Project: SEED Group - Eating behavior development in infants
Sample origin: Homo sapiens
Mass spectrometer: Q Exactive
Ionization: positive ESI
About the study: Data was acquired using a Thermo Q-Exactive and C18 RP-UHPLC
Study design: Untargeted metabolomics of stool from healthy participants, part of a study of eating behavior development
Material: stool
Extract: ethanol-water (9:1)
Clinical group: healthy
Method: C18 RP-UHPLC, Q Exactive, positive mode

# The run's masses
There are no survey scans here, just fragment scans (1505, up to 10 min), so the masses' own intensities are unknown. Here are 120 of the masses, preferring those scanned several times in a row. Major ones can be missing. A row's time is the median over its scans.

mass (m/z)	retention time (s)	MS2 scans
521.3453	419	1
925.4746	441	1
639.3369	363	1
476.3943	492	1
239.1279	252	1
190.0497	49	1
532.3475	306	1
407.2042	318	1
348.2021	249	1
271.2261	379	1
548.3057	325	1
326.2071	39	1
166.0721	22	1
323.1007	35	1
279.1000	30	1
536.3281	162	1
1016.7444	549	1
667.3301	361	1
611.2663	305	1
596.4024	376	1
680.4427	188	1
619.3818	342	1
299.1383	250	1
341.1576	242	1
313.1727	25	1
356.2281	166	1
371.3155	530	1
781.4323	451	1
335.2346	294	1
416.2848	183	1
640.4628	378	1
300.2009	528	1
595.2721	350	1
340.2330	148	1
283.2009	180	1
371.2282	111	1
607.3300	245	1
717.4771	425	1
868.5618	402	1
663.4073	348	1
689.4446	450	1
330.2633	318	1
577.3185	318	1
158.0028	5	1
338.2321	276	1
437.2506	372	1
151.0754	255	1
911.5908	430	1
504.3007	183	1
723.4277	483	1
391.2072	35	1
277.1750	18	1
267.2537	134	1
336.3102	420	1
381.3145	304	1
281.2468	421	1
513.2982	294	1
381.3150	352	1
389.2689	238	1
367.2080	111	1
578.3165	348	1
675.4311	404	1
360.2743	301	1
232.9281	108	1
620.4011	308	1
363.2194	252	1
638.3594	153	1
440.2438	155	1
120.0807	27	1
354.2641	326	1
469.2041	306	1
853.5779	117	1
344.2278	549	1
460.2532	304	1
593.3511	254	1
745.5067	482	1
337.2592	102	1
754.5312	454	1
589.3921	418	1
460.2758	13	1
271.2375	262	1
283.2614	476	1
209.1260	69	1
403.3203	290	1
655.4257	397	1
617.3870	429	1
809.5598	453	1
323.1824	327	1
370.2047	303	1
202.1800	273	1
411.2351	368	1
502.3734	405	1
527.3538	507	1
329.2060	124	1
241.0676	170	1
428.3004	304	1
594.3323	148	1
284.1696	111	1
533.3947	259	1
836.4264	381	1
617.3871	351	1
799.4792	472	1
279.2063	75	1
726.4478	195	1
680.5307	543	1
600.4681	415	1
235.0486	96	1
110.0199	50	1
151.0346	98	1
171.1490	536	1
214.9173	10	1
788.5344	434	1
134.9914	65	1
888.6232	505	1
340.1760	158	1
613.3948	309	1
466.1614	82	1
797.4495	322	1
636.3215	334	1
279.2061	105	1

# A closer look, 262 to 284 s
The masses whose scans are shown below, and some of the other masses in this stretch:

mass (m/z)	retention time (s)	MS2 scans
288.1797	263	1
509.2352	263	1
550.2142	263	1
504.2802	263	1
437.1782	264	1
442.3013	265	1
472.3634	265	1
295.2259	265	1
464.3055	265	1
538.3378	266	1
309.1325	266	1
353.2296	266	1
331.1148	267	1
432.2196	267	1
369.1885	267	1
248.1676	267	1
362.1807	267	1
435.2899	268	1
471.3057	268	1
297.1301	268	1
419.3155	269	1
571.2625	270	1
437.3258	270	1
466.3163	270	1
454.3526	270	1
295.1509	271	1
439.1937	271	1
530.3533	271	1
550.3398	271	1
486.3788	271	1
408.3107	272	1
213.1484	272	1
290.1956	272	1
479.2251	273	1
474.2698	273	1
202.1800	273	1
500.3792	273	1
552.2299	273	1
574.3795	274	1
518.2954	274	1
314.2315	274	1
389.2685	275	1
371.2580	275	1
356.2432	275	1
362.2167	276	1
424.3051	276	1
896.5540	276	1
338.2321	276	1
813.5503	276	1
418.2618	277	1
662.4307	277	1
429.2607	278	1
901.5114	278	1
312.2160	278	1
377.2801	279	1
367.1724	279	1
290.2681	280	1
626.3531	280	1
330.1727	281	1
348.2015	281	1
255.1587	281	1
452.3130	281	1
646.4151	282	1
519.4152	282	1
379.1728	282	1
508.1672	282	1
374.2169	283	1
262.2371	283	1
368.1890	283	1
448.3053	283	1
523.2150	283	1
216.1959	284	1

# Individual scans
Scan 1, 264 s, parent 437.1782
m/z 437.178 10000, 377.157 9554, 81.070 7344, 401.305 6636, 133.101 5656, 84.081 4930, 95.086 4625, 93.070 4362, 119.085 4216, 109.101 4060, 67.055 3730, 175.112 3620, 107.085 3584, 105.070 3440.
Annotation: Precursor loses C2H4O2 to 377.157. Small ions: 119.085 C9H11+, 109.101 C8H13+, 107.085 C8H11+, 105.070 C8H9+, 95.086 C7H11+, 93.070 C7H9+, 84.081 C5H10N+, 81.070 C6H9+, 67.055 C5H7+. Commonly read as 84.081 (lysine or pipecolate immonium), though other structures fit.

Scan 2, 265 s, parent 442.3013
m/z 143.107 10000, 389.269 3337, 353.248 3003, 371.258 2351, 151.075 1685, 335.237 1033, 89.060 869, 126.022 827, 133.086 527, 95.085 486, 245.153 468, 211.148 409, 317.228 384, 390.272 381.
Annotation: [M+NH4]+ of C20H40O9; best candidate, uncertain: CCCCCC(=O)OCCOCCOCCOCCOCCOCCOCCO. Estimated probability 0.60.
Ranked candidates for C20H40O9 [M+NH4]+:
CCCCCC(=O)OCCOCCOCCOCCOCCOCCOCCO: 0.60
not listed: 0.40
Peak formulas, by exact mass:
211.148 C16H19+
151.075 C9H11O2+
143.107 C8H15O2+
95.085 C7H11+
89.060 C4H9O2+

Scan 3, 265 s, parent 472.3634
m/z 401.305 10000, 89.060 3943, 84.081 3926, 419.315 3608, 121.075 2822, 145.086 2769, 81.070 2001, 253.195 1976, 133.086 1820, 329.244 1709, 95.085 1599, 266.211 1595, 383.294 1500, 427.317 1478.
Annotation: Best ion formula, uncertain: C26H50NO6+. This scan alone may not settle the call. Estimated probability 0.83.
Peak formulas, by exact mass:
419.315 C26H43O4+ (loss of 2 H2O + NH3)
401.305 C26H41O3+
383.294 C26H39O2+
266.211 C16H28NO2+
253.195 C19H25+
145.086 C7H13O3+
95.085 C7H11+
81.070 C6H9+

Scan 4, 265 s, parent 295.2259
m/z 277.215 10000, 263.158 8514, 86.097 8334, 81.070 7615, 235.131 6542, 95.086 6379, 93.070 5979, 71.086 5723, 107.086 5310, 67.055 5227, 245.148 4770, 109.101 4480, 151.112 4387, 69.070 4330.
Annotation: Precursor loses H2O to 277.215. Small ions: 151.112 C10H15O+, 109.101 C8H13+, 107.086 C8H11+, 95.086 C7H11+, 93.070 C7H9+, 86.097 C5H12N+, 81.070 C6H9+, 71.086 C5H11+, 69.070 C5H9+, 67.055 C5H7+. Commonly read as 86.097 (leucine or isoleucine immonium), though other structures fit.

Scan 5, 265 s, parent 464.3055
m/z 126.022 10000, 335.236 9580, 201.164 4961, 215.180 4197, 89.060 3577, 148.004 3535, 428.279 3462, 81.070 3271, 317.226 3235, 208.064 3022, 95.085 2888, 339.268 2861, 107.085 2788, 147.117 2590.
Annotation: Small ions: 147.117 C11H15+, 107.085 C8H11+, 95.085 C7H11+, 89.060 C4H9O2+, 81.070 C6H9+. Commonly read as 89.060 (polyethylene glycol unit), though other structures fit.

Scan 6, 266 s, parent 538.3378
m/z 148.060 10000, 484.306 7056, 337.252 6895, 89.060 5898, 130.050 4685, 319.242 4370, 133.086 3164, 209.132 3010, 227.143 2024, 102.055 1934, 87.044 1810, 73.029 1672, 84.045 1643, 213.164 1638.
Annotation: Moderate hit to Glu-CA, CC(CCC(=O)NC(CCC(=O)O)C(=O)O)C1CCC2C3C(O)CC4CC(O)CCC4(C)C3CC(O)C12C; C29H47NO8 as [M+H]+. The formula is firmer than the structure. Alternative with the same formula: Glu-aMCA (CC(CCC(=O)NC(CCC(=O)O)C(=O)O)C1CCC2C3C(O)C(O)C4CC(O)CCC4(C)C3CCC12C).
Peak formulas, by exact mass:
484.306 C29H42NO5+ (loss of 3 H2O)
227.143 C16H19O+
213.164 C16H21+
209.132 C16H17+
148.060 C5H10NO4+
130.050 C5H8NO3+
102.055 C4H8NO2+
84.045 C4H6NO+

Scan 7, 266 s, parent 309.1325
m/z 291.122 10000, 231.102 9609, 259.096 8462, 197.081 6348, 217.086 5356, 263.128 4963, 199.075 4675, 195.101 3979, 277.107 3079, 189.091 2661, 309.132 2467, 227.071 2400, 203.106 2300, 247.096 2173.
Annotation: Level 4: C16H20O6 | [M+H]+.
Peak formulas, by exact mass:
309.132 C16H21O6+ (precursor)
291.122 C16H19O5+ (loss of H2O)
277.107 C15H17O5+ (loss of CH4O)
263.128 C15H19O4+ (loss of CH2O2)
259.096 C15H15O4+
247.096 C14H15O4+ (loss of C2H6O2)
231.102 C14H15O3+ (loss of C2H6O3)
227.071 C14H11O3+
217.086 C13H13O3+ (loss of C3H8O3)
203.106 C13H15O2+
199.075 C13H11O2+
197.081 C10H13O4+
195.101 C11H15O3+
189.091 C12H13O2+

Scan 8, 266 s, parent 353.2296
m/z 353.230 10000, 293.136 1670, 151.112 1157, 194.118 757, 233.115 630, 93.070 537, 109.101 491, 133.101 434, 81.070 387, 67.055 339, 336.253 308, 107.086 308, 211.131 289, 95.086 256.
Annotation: Small ions: 151.112 C10H15O+, 109.101 C8H13+, 107.086 C8H11+, 95.086 C7H11+, 93.070 C7H9+, 81.070 C6H9+, 67.055 C5H7+.

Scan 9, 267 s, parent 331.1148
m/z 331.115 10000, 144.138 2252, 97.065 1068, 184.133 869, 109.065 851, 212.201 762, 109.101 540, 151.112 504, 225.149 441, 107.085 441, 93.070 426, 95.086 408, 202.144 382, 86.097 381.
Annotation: Appears at about the same time as scan 7, and the two masses fit one molecule, C16H20O6, as [M+H]+ there and [M+Na]+ here. Without that clue: Candidate ion formulas, none certain: C14H23N2O3S2+ 0.10. Small ions: 151.112 C10H15O+, 144.138 C8H18NO+, 109.101 C8H13+, 109.065 C7H9O+, 107.085 C8H11+, 97.065 C6H9O+, 95.086 C7H11+, 93.070 C7H9+, 86.097 C5H12N+. Commonly read as 86.097 (leucine or isoleucine immonium), though other structures fit.

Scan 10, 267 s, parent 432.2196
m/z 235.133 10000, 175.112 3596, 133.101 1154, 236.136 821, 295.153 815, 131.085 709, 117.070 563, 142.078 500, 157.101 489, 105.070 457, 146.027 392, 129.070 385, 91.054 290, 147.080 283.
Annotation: Ion C20H34NO9+, likely [M+NH4]+ of C20H30O9; structure open. Estimated probability 0.99. Class: Carboxylic acids and derivatives.
Peak formulas, by exact mass:
295.153 C16H23O5+
235.133 C14H19O3+
175.112 C12H15O+
157.101 C12H13+
131.085 C10H11+
117.070 C9H9+
105.070 C8H9+

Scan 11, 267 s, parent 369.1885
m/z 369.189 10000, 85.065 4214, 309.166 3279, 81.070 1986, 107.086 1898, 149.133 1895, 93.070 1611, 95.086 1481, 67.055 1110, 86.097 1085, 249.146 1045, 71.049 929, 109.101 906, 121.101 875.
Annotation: Small ions: 149.133 C11H17+, 121.101 C9H13+, 109.101 C8H13+, 107.086 C8H11+, 95.086 C7H11+, 93.070 C7H9+, 86.097 C5H12N+, 85.065 C5H9O+, 81.070 C6H9+, 71.049 C4H7O+, 67.055 C5H7+. Commonly read as 86.097 (leucine or isoleucine immonium), though other structures fit.

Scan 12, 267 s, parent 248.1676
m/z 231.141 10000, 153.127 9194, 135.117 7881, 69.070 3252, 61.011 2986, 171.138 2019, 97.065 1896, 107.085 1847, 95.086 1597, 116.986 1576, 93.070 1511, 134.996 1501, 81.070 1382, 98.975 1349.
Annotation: The ion is C12H26NO2S+. Estimated probability 0.98.
Peak formulas, by exact mass:
231.141 C12H23O2S+ (loss of NH3)
171.138 C10H19O2+ (loss of C2H7NS)
153.127 C10H17O+
135.117 C10H15+
107.085 C8H11+
97.065 C6H9O+
95.086 C7H11+
93.070 C7H9+
81.070 C6H9+
69.070 C5H9+
61.011 C2H5S+

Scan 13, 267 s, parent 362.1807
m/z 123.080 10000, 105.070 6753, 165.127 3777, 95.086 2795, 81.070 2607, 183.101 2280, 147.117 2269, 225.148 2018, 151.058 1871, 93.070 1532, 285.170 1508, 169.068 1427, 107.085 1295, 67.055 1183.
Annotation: Ion C16H28NO8+, likely [M+NH4]+ of C16H24O8; structure open. Estimated probability 0.89. Class: Carboxylic acids and derivatives. Another ion of the same compound would help confirm this.
Peak formulas, by exact mass:
285.170 C15H25O5+ (loss of CH3NO3)
225.148 C13H21O3+
183.101 C10H15O3+
165.127 C11H17O+
147.117 C11H15+
123.080 C8H11O+
107.085 C8H11+
105.070 C8H9+
95.086 C7H11+
93.070 C7H9+
81.070 C6H9+
67.055 C5H7+

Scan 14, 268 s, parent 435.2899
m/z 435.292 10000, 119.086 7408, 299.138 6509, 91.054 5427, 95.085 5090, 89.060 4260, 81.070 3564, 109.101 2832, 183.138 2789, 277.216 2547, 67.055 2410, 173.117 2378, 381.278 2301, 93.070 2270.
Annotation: Small ions: 173.117 C9H17O3+, 119.086 C9H11+, 109.101 C8H13+, 95.085 C7H11+, 93.070 C7H9+, 91.054 C7H7+, 89.060 C4H9O2+, 81.070 C6H9+, 67.055 C5H7+. Commonly read as 91.054 (benzyl or tropylium), 89.060 (polyethylene glycol unit), though other structures fit.

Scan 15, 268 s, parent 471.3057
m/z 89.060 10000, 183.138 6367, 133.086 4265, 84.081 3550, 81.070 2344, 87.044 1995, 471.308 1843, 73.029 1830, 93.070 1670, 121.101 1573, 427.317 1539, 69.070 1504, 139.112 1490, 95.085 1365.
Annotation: Candidate ion formulas, none certain: C24H43N2O7+ 0.39. Precursor loses CO2 to 427.317. Small ions: 139.112 C9H15O+, 121.101 C9H13+, 95.085 C7H11+, 93.070 C7H9+, 89.060 C4H9O2+, 87.044 C4H7O2+, 84.081 C5H10N+, 81.070 C6H9+, 73.029 C3H5O2+, 69.070 C5H9+. Commonly read as 89.060 (polyethylene glycol unit), 84.081 (lysine or pipecolate immonium), though other structures fit.

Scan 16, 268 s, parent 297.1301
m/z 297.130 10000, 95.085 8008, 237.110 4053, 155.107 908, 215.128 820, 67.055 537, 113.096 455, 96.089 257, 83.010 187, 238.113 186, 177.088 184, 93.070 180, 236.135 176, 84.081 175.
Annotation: Ion C13H22NaO6+, likely [M+Na]+ of C13H22O6; structure open. Estimated probability 0.87.
Ranked candidates for C13H22O6 [M+Na]+:
(3,5-diacetyloxy-2,4-dimethylpentyl) acetate, CC(=O)OCC(C)C(OC(C)=O)C(C)COC(C)=O: 0.05
2,2-bis(acetyloxymethyl)pentyl acetate, CCCC(COC(C)=O)(COC(C)=O)COC(C)=O: 0.05
4,7-diacetyloxyheptyl acetate, CC(=O)OCCCC(CCCOC(C)=O)OC(C)=O: 0.04
not listed: 0.86
Peak formulas, by exact mass:
297.130 C13H22NaO6+ (precursor)
237.110 C11H18NaO4+ (loss of C2H4O2)
215.128 C11H19O4+ (loss of C2H3NaO2)
155.107 C9H15O2+
113.096 C7H13O+
95.085 C7H11+
67.055 C5H7+

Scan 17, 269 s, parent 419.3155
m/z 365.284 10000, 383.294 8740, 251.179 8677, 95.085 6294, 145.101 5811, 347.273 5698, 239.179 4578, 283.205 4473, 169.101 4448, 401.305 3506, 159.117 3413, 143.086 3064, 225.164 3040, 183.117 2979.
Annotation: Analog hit: 5beta-Bufol | CC(CCCC(C)(O)CO)C1CCC2C3C(O)CC4CC(O)CCC4(C)C3CC(O)C12C | [M+H-H2O]+ | delta -16.0313 | -CH4. (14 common, 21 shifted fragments) That gives C26H43O4+. Treat the relationship as a lead only.
Peak formulas, by exact mass:
383.294 C26H39O2+ (loss of 2 H2O)
365.284 C26H37O+ (loss of 3 H2O)
347.273 C26H35+
225.164 C17H21+
183.117 C14H15+
169.101 C13H13+
159.117 C12H15+
145.101 C11H13+
143.086 C11H11+
95.085 C7H11+

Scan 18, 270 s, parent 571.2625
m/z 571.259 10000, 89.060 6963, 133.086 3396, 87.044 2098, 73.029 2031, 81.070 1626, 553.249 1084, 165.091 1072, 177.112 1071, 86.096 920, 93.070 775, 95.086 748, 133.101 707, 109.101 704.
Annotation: Candidate ion formulas, none certain: C30H39N2O9+ 0.31; C28H40N2NaO9+ 0.08. Small ions: 109.101 C8H13+, 95.086 C7H11+, 93.070 C7H9+, 89.060 C4H9O2+, 87.044 C4H7O2+, 86.096 C5H12N+, 81.070 C6H9+, 73.029 C3H5O2+. Commonly read as 89.060 (polyethylene glycol unit), though other structures fit.

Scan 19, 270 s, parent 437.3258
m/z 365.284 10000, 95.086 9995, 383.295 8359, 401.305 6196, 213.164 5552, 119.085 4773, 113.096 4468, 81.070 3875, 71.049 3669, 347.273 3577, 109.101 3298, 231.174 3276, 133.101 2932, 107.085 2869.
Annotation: Ion C26H45O5+, likely [M+H]+ of C26H44O5; structure open. Estimated probability 0.77. Class: Steroids and steroid derivatives.
Peak formulas, by exact mass:
401.305 C26H41O3+ (loss of 2 H2O)
383.295 C26H39O2+ (loss of 3 H2O)
365.284 C26H37O+
347.273 C26H35+
231.174 C16H23O+
213.164 C16H21+
119.085 C9H11+
113.096 C7H13O+
109.101 C8H13+
107.085 C8H11+
95.086 C7H11+
81.070 C6H9+
71.049 C4H7O+

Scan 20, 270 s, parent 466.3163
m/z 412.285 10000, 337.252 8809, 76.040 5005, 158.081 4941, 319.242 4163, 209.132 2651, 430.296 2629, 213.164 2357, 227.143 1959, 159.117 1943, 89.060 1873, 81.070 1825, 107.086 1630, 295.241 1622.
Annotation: glycocholic acid, C26H43NO6, [M+H]+, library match (level 2). SMILES C1C2C(C(O)CC3CC(O)CCC32C)C2CCC(C(C)CCC(O)=NCC(=O)O)C2(C)C1O. (Steroids and steroid derivatives).
Peak formulas, by exact mass:
430.296 C26H40NO4+ (loss of 2 H2O)
412.285 C26H38NO3+ (loss of 3 H2O)
337.252 C24H33O+
319.242 C24H31+
227.143 C16H19O+
213.164 C16H21+
209.132 C16H17+
159.117 C12H15+
158.081 C7H12NO3+ (piece *C(C)CCC(O)=NCC(=O)O)
107.086 C8H11+
81.070 C6H9+
76.040 C2H6NO2+

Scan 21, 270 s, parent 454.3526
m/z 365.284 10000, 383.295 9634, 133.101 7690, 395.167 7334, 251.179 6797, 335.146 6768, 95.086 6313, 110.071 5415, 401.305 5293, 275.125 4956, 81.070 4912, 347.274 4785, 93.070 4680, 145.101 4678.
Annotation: Appears at about the same time as scan 19, and the two masses fit one molecule, C26H44O5, as [M+H]+ there and [M+NH4]+ here. So this ion is probably C26H48NO5+.
Peak formulas, by exact mass:
401.305 C26H41O3+ (loss of 2 H2O + NH3)
383.295 C26H39O2+
365.284 C26H37O+
145.101 C11H13+
95.086 C7H11+
93.070 C7H9+
81.070 C6H9+

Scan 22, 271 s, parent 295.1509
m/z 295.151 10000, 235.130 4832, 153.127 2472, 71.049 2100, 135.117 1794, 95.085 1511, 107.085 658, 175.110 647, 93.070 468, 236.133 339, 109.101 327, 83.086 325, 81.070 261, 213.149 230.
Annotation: Ion C14H24NaO5+, likely [M+Na]+ of C14H24O5; structure open. This scan alone may not settle the call. Estimated probability 0.85.
Peak formulas, by exact mass:
295.151 C14H24NaO5+ (precursor)
235.130 C12H20NaO3+ (loss of C2H4O2)
213.149 C12H21O3+ (loss of C2H3NaO2)
175.110 C10H16NaO+
153.127 C10H17O+
135.117 C10H15+
109.101 C8H13+
107.085 C8H11+
95.085 C7H11+
93.070 C7H9+
83.086 C6H11+
81.070 C6H9+
71.049 C4H7O+

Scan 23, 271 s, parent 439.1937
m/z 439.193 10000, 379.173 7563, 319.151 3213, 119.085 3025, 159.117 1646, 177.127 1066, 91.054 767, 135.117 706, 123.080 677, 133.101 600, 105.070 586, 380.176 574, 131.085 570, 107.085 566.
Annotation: Ion C20H32NaO9+, likely [M+Na]+ of C20H32O9; structure open. Estimated probability 0.99. Class: Carboxylic acids and derivatives.
Peak formulas, by exact mass:
439.193 C20H32NaO9+ (precursor)
379.173 C18H28NaO7+ (loss of C2H4O2)
319.151 C16H24NaO5+
177.127 C12H17O+
159.117 C12H15+
135.117 C10H15+
131.085 C10H11+
123.080 C8H11O+
119.085 C9H11+
107.085 C8H11+
105.070 C8H9+
91.054 C7H7+

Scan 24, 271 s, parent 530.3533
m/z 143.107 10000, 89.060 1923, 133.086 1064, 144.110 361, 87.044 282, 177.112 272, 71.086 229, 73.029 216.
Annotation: [M+NH4]+ of C24H48O11; best candidate, uncertain: CCCCCC(=O)OCCOCCOCCOCCOCCOCCOCCOCCOCCO. Estimated probability 0.68.
Ranked candidates for C24H48O11 [M+NH4]+:
CCCCCC(=O)OCCOCCOCCOCCOCCOCCOCCOCCOCCO: 0.68
not listed: 0.32
Peak formulas, by exact mass:
143.107 C8H15O2+
89.060 C4H9O2+

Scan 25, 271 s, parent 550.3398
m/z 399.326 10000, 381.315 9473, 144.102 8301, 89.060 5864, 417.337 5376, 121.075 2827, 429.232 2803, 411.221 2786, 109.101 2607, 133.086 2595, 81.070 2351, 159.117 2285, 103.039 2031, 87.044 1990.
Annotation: The ion is C27H52NO8S+. Estimated probability 0.93. Class: Steroids and steroid derivatives.
Peak formulas, by exact mass:
159.117 C12H15+
109.101 C8H13+
103.039 C4H7O3+
87.044 C4H7O2+
81.070 C6H9+

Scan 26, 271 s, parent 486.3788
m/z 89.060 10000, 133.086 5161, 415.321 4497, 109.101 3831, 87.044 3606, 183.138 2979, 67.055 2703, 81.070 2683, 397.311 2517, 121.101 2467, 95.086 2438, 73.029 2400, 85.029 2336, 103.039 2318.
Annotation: Ion C27H52NO6+, likely [M+NH4]+ of C27H48O6; structure open. Estimated probability 0.94. Class: Steroids and steroid derivatives.
Peak formulas, by exact mass:
415.321 C27H43O3+
397.311 C27H41O2+
183.138 C11H19O2+
121.101 C9H13+
109.101 C8H13+
103.039 C4H7O3+
95.086 C7H11+
87.044 C4H7O2+
85.029 C4H5O2+
81.070 C6H9+
73.029 C3H5O2+
67.055 C5H7+

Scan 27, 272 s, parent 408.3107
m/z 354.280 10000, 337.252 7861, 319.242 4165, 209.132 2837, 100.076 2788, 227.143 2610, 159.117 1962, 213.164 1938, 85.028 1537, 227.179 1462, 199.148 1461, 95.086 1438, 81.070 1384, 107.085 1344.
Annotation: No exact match. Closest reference: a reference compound, CC(CCC(=O)OCCN)C1CCC2C3C(O)CC4CC(O)CCC4(C)C3CC(O)C12C ([M+H]+ 452.3370), shifted by -44.0262 (-C2H4O). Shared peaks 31, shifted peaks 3. Ion C24H42NO4+, neutral C24H41NO4. The scaffold is a hypothesis.
Peak formulas, by exact mass:
354.280 C24H36NO+ (loss of 3 H2O)
337.252 C24H33O+
319.242 C24H31+
213.164 C16H21+
209.132 C16H17+
199.148 C15H19+
159.117 C12H15+
107.085 C8H11+
100.076 C5H10NO+
95.086 C7H11+

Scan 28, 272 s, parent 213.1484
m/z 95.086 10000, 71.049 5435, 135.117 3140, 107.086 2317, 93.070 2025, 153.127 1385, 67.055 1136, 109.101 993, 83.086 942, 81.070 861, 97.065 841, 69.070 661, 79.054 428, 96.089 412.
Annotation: The ion is C12H21O3+. Estimated probability 1.00.
Peak formulas, by exact mass:
153.127 C10H17O+ (loss of C2H4O2)
135.117 C10H15+ (loss of C2H6O3)
109.101 C8H13+
107.086 C8H11+
97.065 C6H9O+
95.086 C7H11+
93.070 C7H9+
83.086 C6H11+
81.070 C6H9+
79.054 C6H7+
71.049 C4H7O+
69.070 C5H9+
67.055 C5H7+

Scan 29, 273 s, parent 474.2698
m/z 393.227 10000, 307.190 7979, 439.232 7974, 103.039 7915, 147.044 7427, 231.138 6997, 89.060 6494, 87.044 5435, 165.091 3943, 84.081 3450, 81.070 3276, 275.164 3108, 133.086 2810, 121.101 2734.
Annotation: The ion is C23H40NO9+. Estimated probability 0.92.
Peak formulas, by exact mass:
439.232 C23H35O8+ (loss of H2O + NH3)
393.227 C22H33O6+
307.190 C18H27O4+
231.138 C15H19O2+
165.091 C10H13O2+
147.044 C9H7O2+
121.101 C9H13+
103.039 C4H7O3+
89.060 C4H9O2+
87.044 C4H7O2+
81.070 C6H9+

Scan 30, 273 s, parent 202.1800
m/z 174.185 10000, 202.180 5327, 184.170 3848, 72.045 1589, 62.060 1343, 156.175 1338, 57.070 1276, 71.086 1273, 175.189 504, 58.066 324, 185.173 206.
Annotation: Ion C11H24NO2+, likely [M+H]+ of C11H23NO2; structure open. Estimated probability 0.99. Class: Carboxylic acids and derivatives.
Ranked candidates for C11H23NO2 [M+H]+:
CCCCCCCCN(C=O)CCO (in silico): 0.19
not listed: 0.81
Peak formulas, by exact mass:
202.180 C11H24NO2+ (precursor)
184.170 C11H22NO+ (loss of H2O)
174.185 C10H24NO+ (loss of CO)
156.175 C10H22N+ (loss of CH2O2)
72.045 C3H6NO+
71.086 C5H11+
62.060 C2H8NO+
57.070 C4H9+

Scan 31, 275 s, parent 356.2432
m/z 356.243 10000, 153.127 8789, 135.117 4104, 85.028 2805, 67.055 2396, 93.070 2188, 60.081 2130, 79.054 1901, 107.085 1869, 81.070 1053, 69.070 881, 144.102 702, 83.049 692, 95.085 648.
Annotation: Ion C19H34NO5+, likely [M+H]+ of C19H33NO5; structure open. Estimated probability 0.93.
Peak formulas, by exact mass:
356.243 C19H34NO5+ (precursor)
153.127 C10H17O+
144.102 C7H14NO2+
135.117 C10H15+
107.085 C8H11+
95.085 C7H11+
93.070 C7H9+
85.028 C4H5O2+
83.049 C5H7O+
81.070 C6H9+
79.054 C6H7+
69.070 C5H9+
67.055 C5H7+
60.081 C3H10N+

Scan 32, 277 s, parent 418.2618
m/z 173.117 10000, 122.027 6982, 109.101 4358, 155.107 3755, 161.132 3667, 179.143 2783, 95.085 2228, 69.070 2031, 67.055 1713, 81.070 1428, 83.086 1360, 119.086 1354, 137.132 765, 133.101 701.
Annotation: Ion C21H40NO5S+, likely [M+H]+ of C21H39NO5S; structure open. Estimated probability 0.93. Class: Fatty Acyls.
Peak formulas, by exact mass:
179.143 C12H19O+
173.117 C9H17O3+
161.132 C12H17+
155.107 C9H15O2+
137.132 C10H17+
122.027 C3H8NO2S+
119.086 C9H11+
109.101 C8H13+
95.085 C7H11+
83.086 C6H11+
81.070 C6H9+
69.070 C5H9+
67.055 C5H7+

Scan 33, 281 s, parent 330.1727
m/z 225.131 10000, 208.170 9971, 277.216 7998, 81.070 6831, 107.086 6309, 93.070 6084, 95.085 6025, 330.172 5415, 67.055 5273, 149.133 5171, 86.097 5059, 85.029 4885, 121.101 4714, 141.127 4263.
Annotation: Best ion formula, uncertain: C16H28NO4S+. Estimated probability 0.57.
Peak formulas, by exact mass:
330.172 C16H28NO4S+ (precursor)
225.131 C13H21OS+
208.170 C13H22NO+
149.133 C11H17+
141.127 C9H17O+
121.101 C9H13+
107.086 C8H11+
95.085 C7H11+
93.070 C7H9+
86.097 C5H12N+
85.029 C4H5O2+
81.070 C6H9+
67.055 C5H7+

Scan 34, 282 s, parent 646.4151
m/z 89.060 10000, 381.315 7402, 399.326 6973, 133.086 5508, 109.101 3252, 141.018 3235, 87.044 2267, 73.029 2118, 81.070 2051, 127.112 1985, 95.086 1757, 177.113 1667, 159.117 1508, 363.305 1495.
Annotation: Ion C33H60NO11+, likely [M+NH4]+ of C33H56O11; structure open. Estimated probability 0.93. Class: Steroids and steroid derivatives.
Peak formulas, by exact mass:
177.113 C8H17O4+
159.117 C12H15+
141.018 C6H5O4+
127.112 C8H15O+
109.101 C8H13+
95.086 C7H11+
89.060 C4H9O2+
87.044 C4H7O2+
81.070 C6H9+
73.029 C3H5O2+

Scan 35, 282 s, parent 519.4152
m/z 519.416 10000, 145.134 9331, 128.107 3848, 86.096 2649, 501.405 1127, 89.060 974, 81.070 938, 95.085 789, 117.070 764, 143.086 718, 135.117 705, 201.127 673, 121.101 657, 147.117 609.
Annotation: C31H54N2O4, [M+H]+: CC(=O)NCCCCCNC1CCC2(C)C(C1)CC(O)C1C2CCC2(C)C(C(C)CCC(=O)O)CCC12 or an isomer (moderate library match).
Peak formulas, by exact mass:
519.416 C31H55N2O4+ (precursor)
501.405 C31H53N2O3+ (loss of H2O)
147.117 C11H15+
145.134 C7H17N2O+
135.117 C10H15+
128.107 C7H14NO+
121.101 C9H13+
95.085 C7H11+
86.096 C5H12N+
81.070 C6H9+

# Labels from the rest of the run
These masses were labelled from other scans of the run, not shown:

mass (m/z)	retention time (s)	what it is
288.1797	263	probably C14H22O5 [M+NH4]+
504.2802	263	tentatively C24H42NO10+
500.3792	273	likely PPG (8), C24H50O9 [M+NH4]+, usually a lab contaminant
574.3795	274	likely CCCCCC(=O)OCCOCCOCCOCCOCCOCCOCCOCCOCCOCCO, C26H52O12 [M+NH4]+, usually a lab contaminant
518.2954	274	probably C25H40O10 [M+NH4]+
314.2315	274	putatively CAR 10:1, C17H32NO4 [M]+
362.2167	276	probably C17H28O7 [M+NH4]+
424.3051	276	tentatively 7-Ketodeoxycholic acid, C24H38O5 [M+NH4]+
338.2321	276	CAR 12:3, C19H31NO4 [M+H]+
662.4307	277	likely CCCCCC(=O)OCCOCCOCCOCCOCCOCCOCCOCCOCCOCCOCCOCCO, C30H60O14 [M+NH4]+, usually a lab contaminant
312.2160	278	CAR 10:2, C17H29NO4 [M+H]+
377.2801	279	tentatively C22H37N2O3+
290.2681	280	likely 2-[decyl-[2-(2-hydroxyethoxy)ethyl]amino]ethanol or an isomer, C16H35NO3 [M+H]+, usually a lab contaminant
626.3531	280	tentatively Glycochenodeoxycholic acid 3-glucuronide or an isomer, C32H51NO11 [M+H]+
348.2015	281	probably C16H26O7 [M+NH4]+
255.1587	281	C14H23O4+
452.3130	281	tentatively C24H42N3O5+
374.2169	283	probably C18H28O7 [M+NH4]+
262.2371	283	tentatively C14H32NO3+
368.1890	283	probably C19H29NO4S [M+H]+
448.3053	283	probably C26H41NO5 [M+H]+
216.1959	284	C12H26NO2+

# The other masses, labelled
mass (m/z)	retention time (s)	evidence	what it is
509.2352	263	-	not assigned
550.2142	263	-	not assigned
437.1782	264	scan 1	not assigned
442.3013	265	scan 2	tentatively CCCCCC(=O)OCCOCCOCCOCCOCCOCCOCCO, C20H40O9 [M+NH4]+, usually a lab contaminant
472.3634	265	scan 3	tentatively C26H50NO6+
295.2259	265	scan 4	not assigned
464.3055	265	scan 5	not assigned
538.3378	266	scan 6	tentatively Glu-CA or an isomer, C29H47NO8 [M+H]+
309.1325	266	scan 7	probably C16H20O6 [M+H]+
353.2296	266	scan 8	not assigned
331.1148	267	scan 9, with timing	probably [M+Na]+ of the molecule that gives 309.1325 (C16H20O6)
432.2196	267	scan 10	probably C20H30O9 [M+NH4]+
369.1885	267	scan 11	not assigned
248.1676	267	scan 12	C12H26NO2S+
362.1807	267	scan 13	probably C16H24O8 [M+NH4]+
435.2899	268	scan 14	not assigned
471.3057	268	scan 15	not assigned
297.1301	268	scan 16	probably C13H22O6 [M+Na]+
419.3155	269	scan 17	C26H43O4+
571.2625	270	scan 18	not assigned
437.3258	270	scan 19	probably C26H44O5 [M+H]+
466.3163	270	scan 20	putatively glycocholic acid, C26H43NO6 [M+H]+
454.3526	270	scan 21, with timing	probably [M+NH4]+ of the molecule that gives 437.3258 (C26H44O5)
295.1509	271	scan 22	probably C14H24O5 [M+Na]+
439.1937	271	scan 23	probably C20H32O9 [M+Na]+
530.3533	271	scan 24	tentatively CCCCCC(=O)OCCOCCOCCOCCOCCOCCOCCOCCOCCO, C24H48O11 [M+NH4]+, usually a lab contaminant
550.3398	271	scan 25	C27H52NO8S+
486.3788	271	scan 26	probably C27H48O6 [M+NH4]+
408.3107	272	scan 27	probably C24H41NO4 [M+H]+
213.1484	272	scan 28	C12H21O3+
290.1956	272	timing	probably [M+NH4]+ of the molecule that gives 295.1509 (C14H24O5)
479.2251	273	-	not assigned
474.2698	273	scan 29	C23H40NO9+
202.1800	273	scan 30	probably C11H23NO2 [M+H]+
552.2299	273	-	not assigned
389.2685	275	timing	probably [M+H-H2O]+ of the molecule that gives 424.3051 (tentatively 7-Ketodeoxycholic acid)
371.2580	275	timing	probably [M+H-2H2O]+ of the molecule that gives 424.3051 (tentatively 7-Ketodeoxycholic acid)
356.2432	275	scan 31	probably C19H33NO5 [M+H]+
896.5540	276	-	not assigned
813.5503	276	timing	probably [2M+H]+ of the molecule that gives 424.3051 (tentatively 7-Ketodeoxycholic acid)
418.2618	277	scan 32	probably C21H39NO5S [M+H]+
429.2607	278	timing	probably [M+Na]+ of the molecule that gives 424.3051 (tentatively 7-Ketodeoxycholic acid)
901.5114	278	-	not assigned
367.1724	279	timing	probably [M+Na]+ of the molecule that gives 362.2167 (C17H28O7)
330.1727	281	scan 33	tentatively C16H28NO4S+
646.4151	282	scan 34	probably C33H56O11 [M+NH4]+
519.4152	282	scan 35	tentatively CC(=O)NCCCCCNC1CCC2(C)C(C1)CC(O)C1C2CCC2(C)C(C(C)CCC(=O)O)CCC12 or an isomer, C31H54N2O4 [M+H]+
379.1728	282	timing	probably [M+Na]+ of the molecule that gives 374.2169 (C18H28O7)
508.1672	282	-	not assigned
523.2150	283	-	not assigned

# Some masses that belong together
- At 266 s, 2 masses probably come from one molecule, C16H20O6: 309.1325 [M+H]+ and 331.1148 [M+Na]+.
- At 270 s, 2 masses probably come from one molecule, C26H44O5: 437.3258 [M+H]+ and 454.3526 [M+NH4]+.
- At 271 s, 2 masses probably come from one molecule, C14H24O5: 295.1509 [M+Na]+ and 290.1956 [M+NH4]+.
- At 276 s, 2 masses probably come from one molecule, C17H28O7: 362.2167 [M+NH4]+ and 367.1724 [M+Na]+.
- At 276 s, 5 masses probably come from one molecule, tentatively 7-Ketodeoxycholic acid (C24H38O5): 424.3051 [M+NH4]+, 429.2607 [M+Na]+, 389.2685 [M+H-H2O]+, 371.2580 [M+H-2H2O]+ and 813.5503 [2M+H]+.
- At 283 s, 2 masses probably come from one molecule, C18H28O7: 374.2169 [M+NH4]+ and 379.1728 [M+Na]+.